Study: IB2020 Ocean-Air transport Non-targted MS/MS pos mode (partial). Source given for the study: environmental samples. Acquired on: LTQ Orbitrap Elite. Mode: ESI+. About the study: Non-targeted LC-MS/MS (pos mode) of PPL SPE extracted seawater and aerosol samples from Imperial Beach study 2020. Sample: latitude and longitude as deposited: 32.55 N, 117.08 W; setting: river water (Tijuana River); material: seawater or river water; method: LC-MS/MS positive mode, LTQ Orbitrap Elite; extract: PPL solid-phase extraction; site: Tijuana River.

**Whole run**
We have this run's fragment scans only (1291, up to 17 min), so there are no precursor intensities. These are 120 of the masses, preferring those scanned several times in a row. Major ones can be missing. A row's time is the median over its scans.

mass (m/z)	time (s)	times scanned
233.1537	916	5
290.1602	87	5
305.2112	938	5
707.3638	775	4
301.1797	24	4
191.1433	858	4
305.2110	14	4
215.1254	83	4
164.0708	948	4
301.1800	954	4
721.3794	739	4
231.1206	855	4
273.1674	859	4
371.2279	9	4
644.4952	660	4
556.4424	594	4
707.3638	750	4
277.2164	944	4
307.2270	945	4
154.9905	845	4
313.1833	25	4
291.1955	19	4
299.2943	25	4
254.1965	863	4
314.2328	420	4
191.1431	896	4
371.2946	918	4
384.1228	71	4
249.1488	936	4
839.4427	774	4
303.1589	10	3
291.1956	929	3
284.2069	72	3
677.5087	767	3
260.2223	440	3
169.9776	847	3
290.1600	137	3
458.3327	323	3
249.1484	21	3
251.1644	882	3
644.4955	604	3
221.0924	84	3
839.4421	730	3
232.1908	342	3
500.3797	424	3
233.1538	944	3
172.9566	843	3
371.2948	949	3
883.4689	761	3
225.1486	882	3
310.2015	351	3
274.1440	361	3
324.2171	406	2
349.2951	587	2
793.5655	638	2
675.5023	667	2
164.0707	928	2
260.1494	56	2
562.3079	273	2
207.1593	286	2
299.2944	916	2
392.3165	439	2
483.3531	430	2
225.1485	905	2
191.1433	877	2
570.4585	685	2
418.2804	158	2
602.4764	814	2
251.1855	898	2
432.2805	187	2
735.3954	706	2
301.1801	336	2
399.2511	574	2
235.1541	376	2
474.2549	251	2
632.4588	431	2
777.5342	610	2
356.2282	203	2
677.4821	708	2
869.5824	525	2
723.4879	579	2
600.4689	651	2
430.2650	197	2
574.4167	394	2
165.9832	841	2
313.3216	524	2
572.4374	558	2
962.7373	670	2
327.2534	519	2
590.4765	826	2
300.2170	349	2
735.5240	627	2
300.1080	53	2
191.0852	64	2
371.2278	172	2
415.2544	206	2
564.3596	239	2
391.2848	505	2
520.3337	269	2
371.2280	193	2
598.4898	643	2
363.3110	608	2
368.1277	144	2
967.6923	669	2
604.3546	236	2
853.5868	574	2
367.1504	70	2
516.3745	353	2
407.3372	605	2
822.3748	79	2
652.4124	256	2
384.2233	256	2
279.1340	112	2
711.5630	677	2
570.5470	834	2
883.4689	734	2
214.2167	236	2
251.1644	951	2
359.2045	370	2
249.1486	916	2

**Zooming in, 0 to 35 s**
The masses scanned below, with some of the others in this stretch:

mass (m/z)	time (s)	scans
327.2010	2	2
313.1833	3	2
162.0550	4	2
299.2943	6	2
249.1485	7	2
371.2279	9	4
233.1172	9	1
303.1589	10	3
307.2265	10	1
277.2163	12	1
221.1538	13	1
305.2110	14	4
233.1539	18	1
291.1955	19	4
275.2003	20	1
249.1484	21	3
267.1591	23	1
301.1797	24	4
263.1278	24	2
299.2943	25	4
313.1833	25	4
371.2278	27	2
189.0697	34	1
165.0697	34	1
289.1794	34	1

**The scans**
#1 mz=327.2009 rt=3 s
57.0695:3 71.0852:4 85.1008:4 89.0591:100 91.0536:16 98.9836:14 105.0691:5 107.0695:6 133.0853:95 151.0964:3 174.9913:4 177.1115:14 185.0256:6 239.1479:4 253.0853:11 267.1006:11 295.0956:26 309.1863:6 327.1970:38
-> Likely heptaethylene glycol, OCCOCCOCCOCCOCCOCCOCCO or a close isomer (C14H30O8, [M+H]+). Estimated probability 0.82.
Structure candidates for C14H30O8 [M+H]+, most likely first:
  heptaethylene glycol, OCCOCCOCCOCCOCCOCCOCCO, p=0.44
  none of these, p=0.56
Fragment ions:
  71.0852 = C5H11+
  89.0591 = C4H9O2+
  91.0536 = C7H7+
  105.0691 = C8H9+
  107.0695 = C4H11O3+
  133.0853 = C6H13O3+
  177.1115 = C8H17O4+
  327.1970 = C14H31O8+ (precursor)

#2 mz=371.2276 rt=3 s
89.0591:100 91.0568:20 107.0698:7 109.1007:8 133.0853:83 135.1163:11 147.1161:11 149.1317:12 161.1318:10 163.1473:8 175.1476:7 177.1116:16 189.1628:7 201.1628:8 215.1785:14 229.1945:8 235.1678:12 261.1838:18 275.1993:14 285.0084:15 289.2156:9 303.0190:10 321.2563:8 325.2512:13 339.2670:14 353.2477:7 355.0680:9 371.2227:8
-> Tentative composition C16H35O9+. Estimated probability 0.57.
Fragment ions:
  89.0591 = C4H9O2+
  107.0698 = C4H11O3+
  109.1007 = C8H13+
  133.0853 = C6H13O3+
  135.1163 = C10H15+
  147.1161 = C11H15+
  149.1317 = C11H17+
  161.1318 = C12H17+
  163.1473 = C12H19+
  175.1476 = C13H19+
  177.1116 = C8H17O4+
  189.1628 = C14H21+
  201.1628 = C15H21+
  235.1678 = C15H23O2+
  371.2227 = C16H35O9+ (precursor)

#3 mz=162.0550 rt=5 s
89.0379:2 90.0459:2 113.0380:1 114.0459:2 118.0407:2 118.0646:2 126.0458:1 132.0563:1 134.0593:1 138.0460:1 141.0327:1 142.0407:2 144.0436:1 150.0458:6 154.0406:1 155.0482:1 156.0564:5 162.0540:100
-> Composition C9H8NO2+; not identified further.

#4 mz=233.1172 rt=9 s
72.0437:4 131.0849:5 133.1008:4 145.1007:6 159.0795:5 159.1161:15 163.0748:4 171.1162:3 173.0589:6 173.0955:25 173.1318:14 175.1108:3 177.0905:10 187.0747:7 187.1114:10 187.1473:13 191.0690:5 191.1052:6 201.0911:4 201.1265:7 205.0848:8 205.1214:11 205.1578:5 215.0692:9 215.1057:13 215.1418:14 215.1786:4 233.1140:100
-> Neutral losses: H2O to 215.1057, CO to 205.1214, C2H4O2 to 173.0955, C2H2O3 to 159.1161. Fragments with one fitting formula: 173.1318 C13H17+, 171.1162 C13H15+, 159.1161 C12H15+, 159.0795 C11H11O+, 145.1007 C11H13+, 133.1008 C10H13+, 131.0849 C10H11+, 72.0437 C3H6NO+. No confident formula. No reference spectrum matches.

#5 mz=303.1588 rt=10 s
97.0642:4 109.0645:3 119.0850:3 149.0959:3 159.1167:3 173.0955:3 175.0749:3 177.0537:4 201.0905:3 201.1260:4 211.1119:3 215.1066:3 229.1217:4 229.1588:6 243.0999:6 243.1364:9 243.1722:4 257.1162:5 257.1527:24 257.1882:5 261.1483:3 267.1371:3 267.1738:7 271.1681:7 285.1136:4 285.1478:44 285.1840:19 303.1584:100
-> Composition C18H23O4+; not identified further. Estimated probability 0.99.
Fragment ions:
  97.0642 = C6H9O+
  109.0645 = C7H9O+
  119.0850 = C9H11+
  149.0959 = C10H13O+
  159.1167 = C12H15+
  173.0955 = C12H13O+
  175.0749 = C11H11O2+
  177.0537 = C10H9O3+
  201.0905 = C13H13O2+
  201.1260 = C14H17O+
  211.1119 = C15H15O+ (loss of C3H8O3)
  215.1066 = C14H15O2+ (loss of C4H8O2)
  229.1217 = C15H17O2+ (loss of C3H6O2)
  229.1588 = C16H21O+ (loss of C2H2O3)
  243.0999 = C15H15O3+ (loss of C3H8O)
  243.1364 = C16H19O2+ (loss of C2H4O2)
  257.1162 = C16H17O3+ (loss of C2H6O)
  257.1527 = C17H21O2+ (loss of CH2O2)
  261.1483 = C16H21O3+ (loss of C2H2O)
  267.1371 = C18H19O2+ (loss of 2 H2O)
  285.1478 = C18H21O3+ (loss of H2O)
  303.1584 = C18H23O4+ (precursor)

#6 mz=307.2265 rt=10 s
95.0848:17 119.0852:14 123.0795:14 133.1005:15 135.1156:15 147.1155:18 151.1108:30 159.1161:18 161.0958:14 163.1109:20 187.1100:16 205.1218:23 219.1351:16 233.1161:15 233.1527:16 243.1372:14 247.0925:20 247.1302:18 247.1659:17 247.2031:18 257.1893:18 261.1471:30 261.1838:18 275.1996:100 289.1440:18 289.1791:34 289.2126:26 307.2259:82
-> Neutral losses: CH4O to 275.1996, C2H6O to 261.1838, C2H4O2 to 247.2031. Fragments with one fitting formula: 163.1109 C11H15O+, 159.1161 C12H15+, 151.1108 C10H15O+, 133.1005 C10H13+, 119.0852 C9H11+, 95.0848 C7H11+. No confident formula. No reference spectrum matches.

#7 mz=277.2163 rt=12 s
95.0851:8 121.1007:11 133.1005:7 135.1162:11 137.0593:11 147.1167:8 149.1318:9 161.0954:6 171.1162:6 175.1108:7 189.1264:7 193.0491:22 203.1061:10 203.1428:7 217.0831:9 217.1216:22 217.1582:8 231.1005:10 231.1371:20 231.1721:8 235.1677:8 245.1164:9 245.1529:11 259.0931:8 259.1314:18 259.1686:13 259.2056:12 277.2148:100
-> Composition C18H29O2+; not identified further.

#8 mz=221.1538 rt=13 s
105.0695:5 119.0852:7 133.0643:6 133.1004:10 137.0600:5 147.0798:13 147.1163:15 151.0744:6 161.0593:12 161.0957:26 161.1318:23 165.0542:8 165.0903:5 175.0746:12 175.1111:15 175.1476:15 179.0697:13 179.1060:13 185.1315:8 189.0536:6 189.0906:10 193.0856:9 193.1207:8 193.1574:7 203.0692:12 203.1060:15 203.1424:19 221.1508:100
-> Neutral losses: H2O to 203.1424, CH2O2 to 175.1476, C2H6O to 175.1111, C2H4O2 to 161.1318. Tentative formulas, best first: C14H21O2+, score 0.84. If C14H21O2+: fragments: 203.1424 C14H19O+, 193.1574 C13H21O+, 193.1207 C12H17O2+, 185.1315 C14H17+, 179.1060 C11H15O2+, 175.1476 C13H19+, 175.1111 C12H15O+, 165.0903 C10H13O2+, 161.1318 C12H17+, 161.0957 C11H13O+, 151.0744 C9H11O2+, 147.1163 C11H15+, 147.0798 C10H11O+, 137.0600 C8H9O2+, 133.1004 C10H13+, 133.0643 C9H9O+, 119.0852 C9H11+, 105.0695 C8H9+. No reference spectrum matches.

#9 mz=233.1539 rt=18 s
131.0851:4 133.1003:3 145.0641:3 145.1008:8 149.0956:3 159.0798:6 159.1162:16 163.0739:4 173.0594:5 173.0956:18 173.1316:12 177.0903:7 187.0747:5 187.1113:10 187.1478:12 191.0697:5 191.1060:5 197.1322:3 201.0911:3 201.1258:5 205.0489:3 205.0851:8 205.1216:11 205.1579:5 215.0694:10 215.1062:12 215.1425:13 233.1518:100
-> Composition C15H21O2+; not identified further. Estimated probability 1.00.
Fragment ions:
  131.0851 = C10H11+
  133.1003 = C10H13+
  145.0641 = C10H9O+ (loss of C5H12O)
  145.1008 = C11H13+ (loss of C4H8O2)
  149.0956 = C10H13O+ (loss of C5H8O)
  159.0798 = C11H11O+ (loss of C4H10O)
  159.1162 = C12H15+ (loss of C3H6O2)
  163.0739 = C10H11O2+ (loss of C5H10)
  173.0956 = C12H13O+ (loss of C3H8O)
  173.1316 = C13H17+ (loss of C2H4O2)
  177.0903 = C11H13O2+ (loss of C4H8)
  187.1113 = C13H15O+ (loss of C2H6O)
  187.1478 = C14H19+ (loss of CH2O2)
  191.1060 = C12H15O2+ (loss of C3H6)
  197.1322 = C15H17+ (loss of 2 H2O)
  201.1258 = C14H17O+ (loss of CH4O)
  205.1216 = C13H17O2+ (loss of C2H4)
  205.1579 = C14H21O+ (loss of CO)
  215.1425 = C15H19O+ (loss of H2O)
  233.1518 = C15H21O2+ (precursor)

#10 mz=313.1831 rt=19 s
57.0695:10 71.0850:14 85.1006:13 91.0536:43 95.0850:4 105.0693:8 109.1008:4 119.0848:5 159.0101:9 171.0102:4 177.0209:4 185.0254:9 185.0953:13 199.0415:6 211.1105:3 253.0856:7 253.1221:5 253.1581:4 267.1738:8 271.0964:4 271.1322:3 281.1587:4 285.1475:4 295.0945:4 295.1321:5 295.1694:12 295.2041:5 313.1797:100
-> Tentative formulas, best first: C17H29O3S+, score 0.82. If C17H29O3S+: fragments: 199.0415 C9H11O3S+, 185.0254 C8H9O3S+, 171.0102 C7H7O3S+, 159.0101 C6H7O3S+, 119.0848 C9H11+, 109.1008 C8H13+, 105.0693 C8H9+, 95.0850 C7H11+, 91.0536 C7H7+, 85.1006 C6H13+, 71.0850 C5H11+, 57.0695 C4H9+. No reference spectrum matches.

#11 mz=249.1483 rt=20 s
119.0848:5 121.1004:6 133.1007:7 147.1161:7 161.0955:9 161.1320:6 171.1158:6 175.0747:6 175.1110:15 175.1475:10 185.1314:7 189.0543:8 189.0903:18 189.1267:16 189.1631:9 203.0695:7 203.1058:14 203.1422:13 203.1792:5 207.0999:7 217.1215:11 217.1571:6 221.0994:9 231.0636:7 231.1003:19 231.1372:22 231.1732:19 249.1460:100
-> Neutral losses: H2O to 231.1372, CH2O2 to 203.1422, C2H6O to 203.1058, C2H4O2 to 189.1267. Fragments with one fitting formula: 171.1158 C13H15+, 161.1320 C12H17+, 147.1161 C11H15+, 133.1007 C10H13+, 121.1004 C9H13+, 119.0848 C9H11+. No confident formula. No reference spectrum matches.

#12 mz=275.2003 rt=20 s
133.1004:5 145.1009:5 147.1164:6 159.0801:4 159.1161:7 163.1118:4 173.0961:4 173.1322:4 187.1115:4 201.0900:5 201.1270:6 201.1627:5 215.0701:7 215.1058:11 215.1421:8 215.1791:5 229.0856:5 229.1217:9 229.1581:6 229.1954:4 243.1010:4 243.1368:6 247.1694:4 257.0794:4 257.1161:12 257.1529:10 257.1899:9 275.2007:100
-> Tentative composition C18H27O2+.

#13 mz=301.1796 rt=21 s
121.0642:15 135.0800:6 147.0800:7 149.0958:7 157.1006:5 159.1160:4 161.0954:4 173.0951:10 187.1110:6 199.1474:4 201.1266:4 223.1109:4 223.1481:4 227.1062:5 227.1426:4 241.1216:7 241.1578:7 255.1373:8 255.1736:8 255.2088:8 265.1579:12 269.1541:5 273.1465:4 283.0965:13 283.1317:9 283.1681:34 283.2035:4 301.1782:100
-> Composition C19H25O3+; not identified further. Estimated probability 1.00.
Structure candidates for C19H24O3 [M+H]+, most likely first:
  CC12C=CC(=O)C=C1CCC1C2C(O)CC2(C)C(=O)CCC12, p=0.12
  Testolactone, CC12CCC3C(CCC4=CC(=O)C=CC43C)C1CCC(=O)O2, p=0.05
  none of these, p=0.83
Fragment ions:
  121.0642 = C8H9O+
  135.0800 = C9H11O+
  147.0800 = C10H11O+
  149.0958 = C10H13O+
  157.1006 = C12H13+
  159.1160 = C12H15+
  161.0954 = C11H13O+
  173.0951 = C12H13O+
  187.1110 = C13H15O+
  199.1474 = C15H19+
  201.1266 = C14H17O+
  223.1109 = C16H15O+
  223.1481 = C17H19+ (loss of C2H6O3)
  227.1062 = C15H15O2+ (loss of C4H10O)
  227.1426 = C16H19O+ (loss of C3H6O2)
  241.1216 = C16H17O2+ (loss of C3H8O)
  241.1578 = C17H21O+ (loss of C2H4O2)
  255.1373 = C17H19O2+ (loss of C2H6O)
  255.1736 = C18H23O+ (loss of CH2O2)
  265.1579 = C19H21O+ (loss of 2 H2O)
  283.1681 = C19H23O2+ (loss of H2O)
  301.1782 = C19H25O3+ (precursor)

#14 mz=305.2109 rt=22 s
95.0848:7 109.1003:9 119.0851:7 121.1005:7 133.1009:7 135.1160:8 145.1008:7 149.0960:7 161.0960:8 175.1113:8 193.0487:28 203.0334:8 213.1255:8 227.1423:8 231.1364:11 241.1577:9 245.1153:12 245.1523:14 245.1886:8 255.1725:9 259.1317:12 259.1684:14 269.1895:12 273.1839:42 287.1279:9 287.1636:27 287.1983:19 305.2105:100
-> Composition C19H29O3+; not identified further. Estimated probability 0.98.
Fragment ions:
  95.0848 = C7H11+
  109.1003 = C8H13+
  119.0851 = C9H11+
  121.1005 = C9H13+
  133.1009 = C10H13+
  135.1160 = C10H15+
  145.1008 = C11H13+
  149.0960 = C10H13O+
  161.0960 = C11H13O+
  175.1113 = C12H15O+
  227.1423 = C16H19O+
  231.1364 = C15H19O2+ (loss of C4H10O)
  241.1577 = C17H21O+
  245.1523 = C16H21O2+ (loss of C3H8O)
  245.1886 = C17H25O+ (loss of C2H4O2)
  255.1725 = C18H23O+
  259.1684 = C17H23O2+ (loss of C2H6O)
  269.1895 = C19H25O+ (loss of 2 H2O)
  273.1839 = C18H25O2+ (loss of CH4O)
  305.2105 = C19H29O3+ (precursor)

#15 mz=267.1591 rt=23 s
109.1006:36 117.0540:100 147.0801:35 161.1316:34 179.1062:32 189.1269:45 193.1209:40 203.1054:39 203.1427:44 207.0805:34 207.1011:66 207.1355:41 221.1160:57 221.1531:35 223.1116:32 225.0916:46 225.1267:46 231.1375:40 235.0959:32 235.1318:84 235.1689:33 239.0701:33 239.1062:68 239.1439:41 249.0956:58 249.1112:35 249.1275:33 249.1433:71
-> Composition C15H23O4+; not identified further. This ion alone may not settle the call. Estimated probability 0.97.
Fragment ions:
  109.1006 = C8H13+
  117.0540 = C5H9O3+
  147.0801 = C10H11O+
  161.1316 = C12H17+
  179.1062 = C11H15O2+ (loss of C4H8O2)
  189.1269 = C13H17O+ (loss of C2H6O3)
  193.1209 = C12H17O2+ (loss of C3H6O2)
  203.1054 = C13H15O2+
  203.1427 = C14H19O+ (loss of CH2O2 + H2O)
  207.1011 = C12H15O3+ (loss of C3H8O)
  221.1160 = C13H17O3+ (loss of C2H6O)
  221.1531 = C14H21O2+ (loss of CH2O2)
  231.1375 = C15H19O2+ (loss of 2 H2O)
  235.1318 = C14H19O3+ (loss of CH4O)

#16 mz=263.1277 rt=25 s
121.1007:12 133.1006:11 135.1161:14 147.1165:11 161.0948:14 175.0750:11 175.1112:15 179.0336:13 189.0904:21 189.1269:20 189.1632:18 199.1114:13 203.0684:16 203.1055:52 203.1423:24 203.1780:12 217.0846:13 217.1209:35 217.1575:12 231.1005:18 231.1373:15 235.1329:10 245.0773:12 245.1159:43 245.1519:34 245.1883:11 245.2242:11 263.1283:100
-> Composition C15H19O4+; not identified further. Estimated probability 1.00.
Fragment ions:
  121.1007 = C9H13+
  133.1006 = C10H13+
  135.1161 = C10H15+
  147.1165 = C11H15+
  161.0948 = C11H13O+
  175.0750 = C11H11O2+ (loss of C4H8O2)
  175.1112 = C12H15O+ (loss of C3H4O3)
  179.0336 = C9H7O4+ (loss of C6H12)
  189.0904 = C12H13O2+ (loss of C3H6O2)
  189.1269 = C13H17O+ (loss of C2H2O3)
  199.1114 = C14H15O+ (loss of CH2O2 + H2O)
  203.1055 = C13H15O2+ (loss of C2H4O2)
  217.0846 = C13H13O3+ (loss of C2H6O)
  217.1209 = C14H17O2+ (loss of CH2O2)
  231.1005 = C14H15O3+ (loss of CH4O)
  235.1329 = C14H19O3+ (loss of CO)
  245.1159 = C15H17O3+ (loss of H2O)
  263.1283 = C15H19O4+ (precursor)

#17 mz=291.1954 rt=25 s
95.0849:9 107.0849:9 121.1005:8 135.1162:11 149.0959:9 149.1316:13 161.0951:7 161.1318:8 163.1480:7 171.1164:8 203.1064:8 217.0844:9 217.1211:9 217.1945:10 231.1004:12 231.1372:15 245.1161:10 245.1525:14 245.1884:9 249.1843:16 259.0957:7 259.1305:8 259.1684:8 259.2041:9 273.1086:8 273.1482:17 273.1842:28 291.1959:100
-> Composition C18H27O3+; not identified further. Estimated probability 0.94.
Fragment ions:
  95.0849 = C7H11+
  107.0849 = C8H11+
  121.1005 = C9H13+
  135.1162 = C10H15+
  149.0959 = C10H13O+
  149.1316 = C11H17+
  161.0951 = C11H13O+
  161.1318 = C12H17+
  163.1480 = C12H19+
  171.1164 = C13H15+
  203.1064 = C13H15O2+ (loss of C5H12O)
  217.1211 = C14H17O2+ (loss of C4H10O)
  217.1945 = C16H25+ (loss of C2H2O3)
  231.1372 = C15H19O2+ (loss of C3H8O)
  245.1525 = C16H21O2+ (loss of C2H6O)
  245.1884 = C17H25O+ (loss of CH2O2)
  249.1843 = C16H25O2+ (loss of C2H2O)
  259.1684 = C17H23O2+ (loss of CH4O)
  273.1842 = C18H25O2+ (loss of H2O)
  291.1959 = C18H27O3+ (precursor)

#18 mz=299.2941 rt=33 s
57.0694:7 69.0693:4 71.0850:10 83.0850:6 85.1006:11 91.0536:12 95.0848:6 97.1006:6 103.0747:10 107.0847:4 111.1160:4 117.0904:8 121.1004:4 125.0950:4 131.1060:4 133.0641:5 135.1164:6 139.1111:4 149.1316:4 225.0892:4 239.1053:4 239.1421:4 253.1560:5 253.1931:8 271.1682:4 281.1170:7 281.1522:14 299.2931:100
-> Ion C19H39O2+, likely [M+H]+ of C19H38O2; structure open. Estimated probability 0.98.
Structure candidates for C19H38O2 [M+H]+, most likely first:
  Methyl stearate, CCCCCCCCCCCCCCCCCC(=O)OC, p=0.20
  none of these, p=0.80
Fragment ions:
  57.0694 = C4H9+
  69.0693 = C5H9+
  71.0850 = C5H11+
  83.0850 = C6H11+
  85.1006 = C6H13+
  95.0848 = C7H11+
  97.1006 = C7H13+
  103.0747 = C5H11O2+
  107.0847 = C8H11+
  111.1160 = C8H15+
  117.0904 = C6H13O2+
  121.1004 = C9H13+
  125.0950 = C8H13O+
  131.1060 = C7H15O2+
  135.1164 = C10H15+
  139.1111 = C9H15O+
  149.1316 = C11H17+
  299.2931 = C19H39O2+ (precursor)

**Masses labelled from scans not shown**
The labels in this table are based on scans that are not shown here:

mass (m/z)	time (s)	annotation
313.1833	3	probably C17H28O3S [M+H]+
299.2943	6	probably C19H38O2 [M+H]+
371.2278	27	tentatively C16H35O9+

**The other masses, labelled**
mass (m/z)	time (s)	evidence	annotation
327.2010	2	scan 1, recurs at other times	likely heptaethylene glycol or an isomer, C14H30O8 [M+H]+, usually a lab contaminant (perhaps background, or a peak's tail)
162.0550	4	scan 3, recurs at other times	probably C9H8NO2+ (perhaps background, or a peak's tail)
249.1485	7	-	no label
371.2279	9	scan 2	tentatively C16H35O9+
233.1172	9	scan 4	no label
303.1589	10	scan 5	C18H23O4+
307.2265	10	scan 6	no label
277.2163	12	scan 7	probably C18H29O2+
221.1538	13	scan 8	no label
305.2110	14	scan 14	C19H29O3+
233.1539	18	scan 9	C15H21O2+
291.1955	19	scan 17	C18H27O3+
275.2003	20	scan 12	tentatively C18H27O2+
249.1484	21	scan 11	no label
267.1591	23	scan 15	probably C15H23O4+
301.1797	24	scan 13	C19H25O3+
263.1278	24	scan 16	C15H19O4+
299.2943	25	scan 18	probably C19H38O2 [M+H]+
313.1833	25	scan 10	no label
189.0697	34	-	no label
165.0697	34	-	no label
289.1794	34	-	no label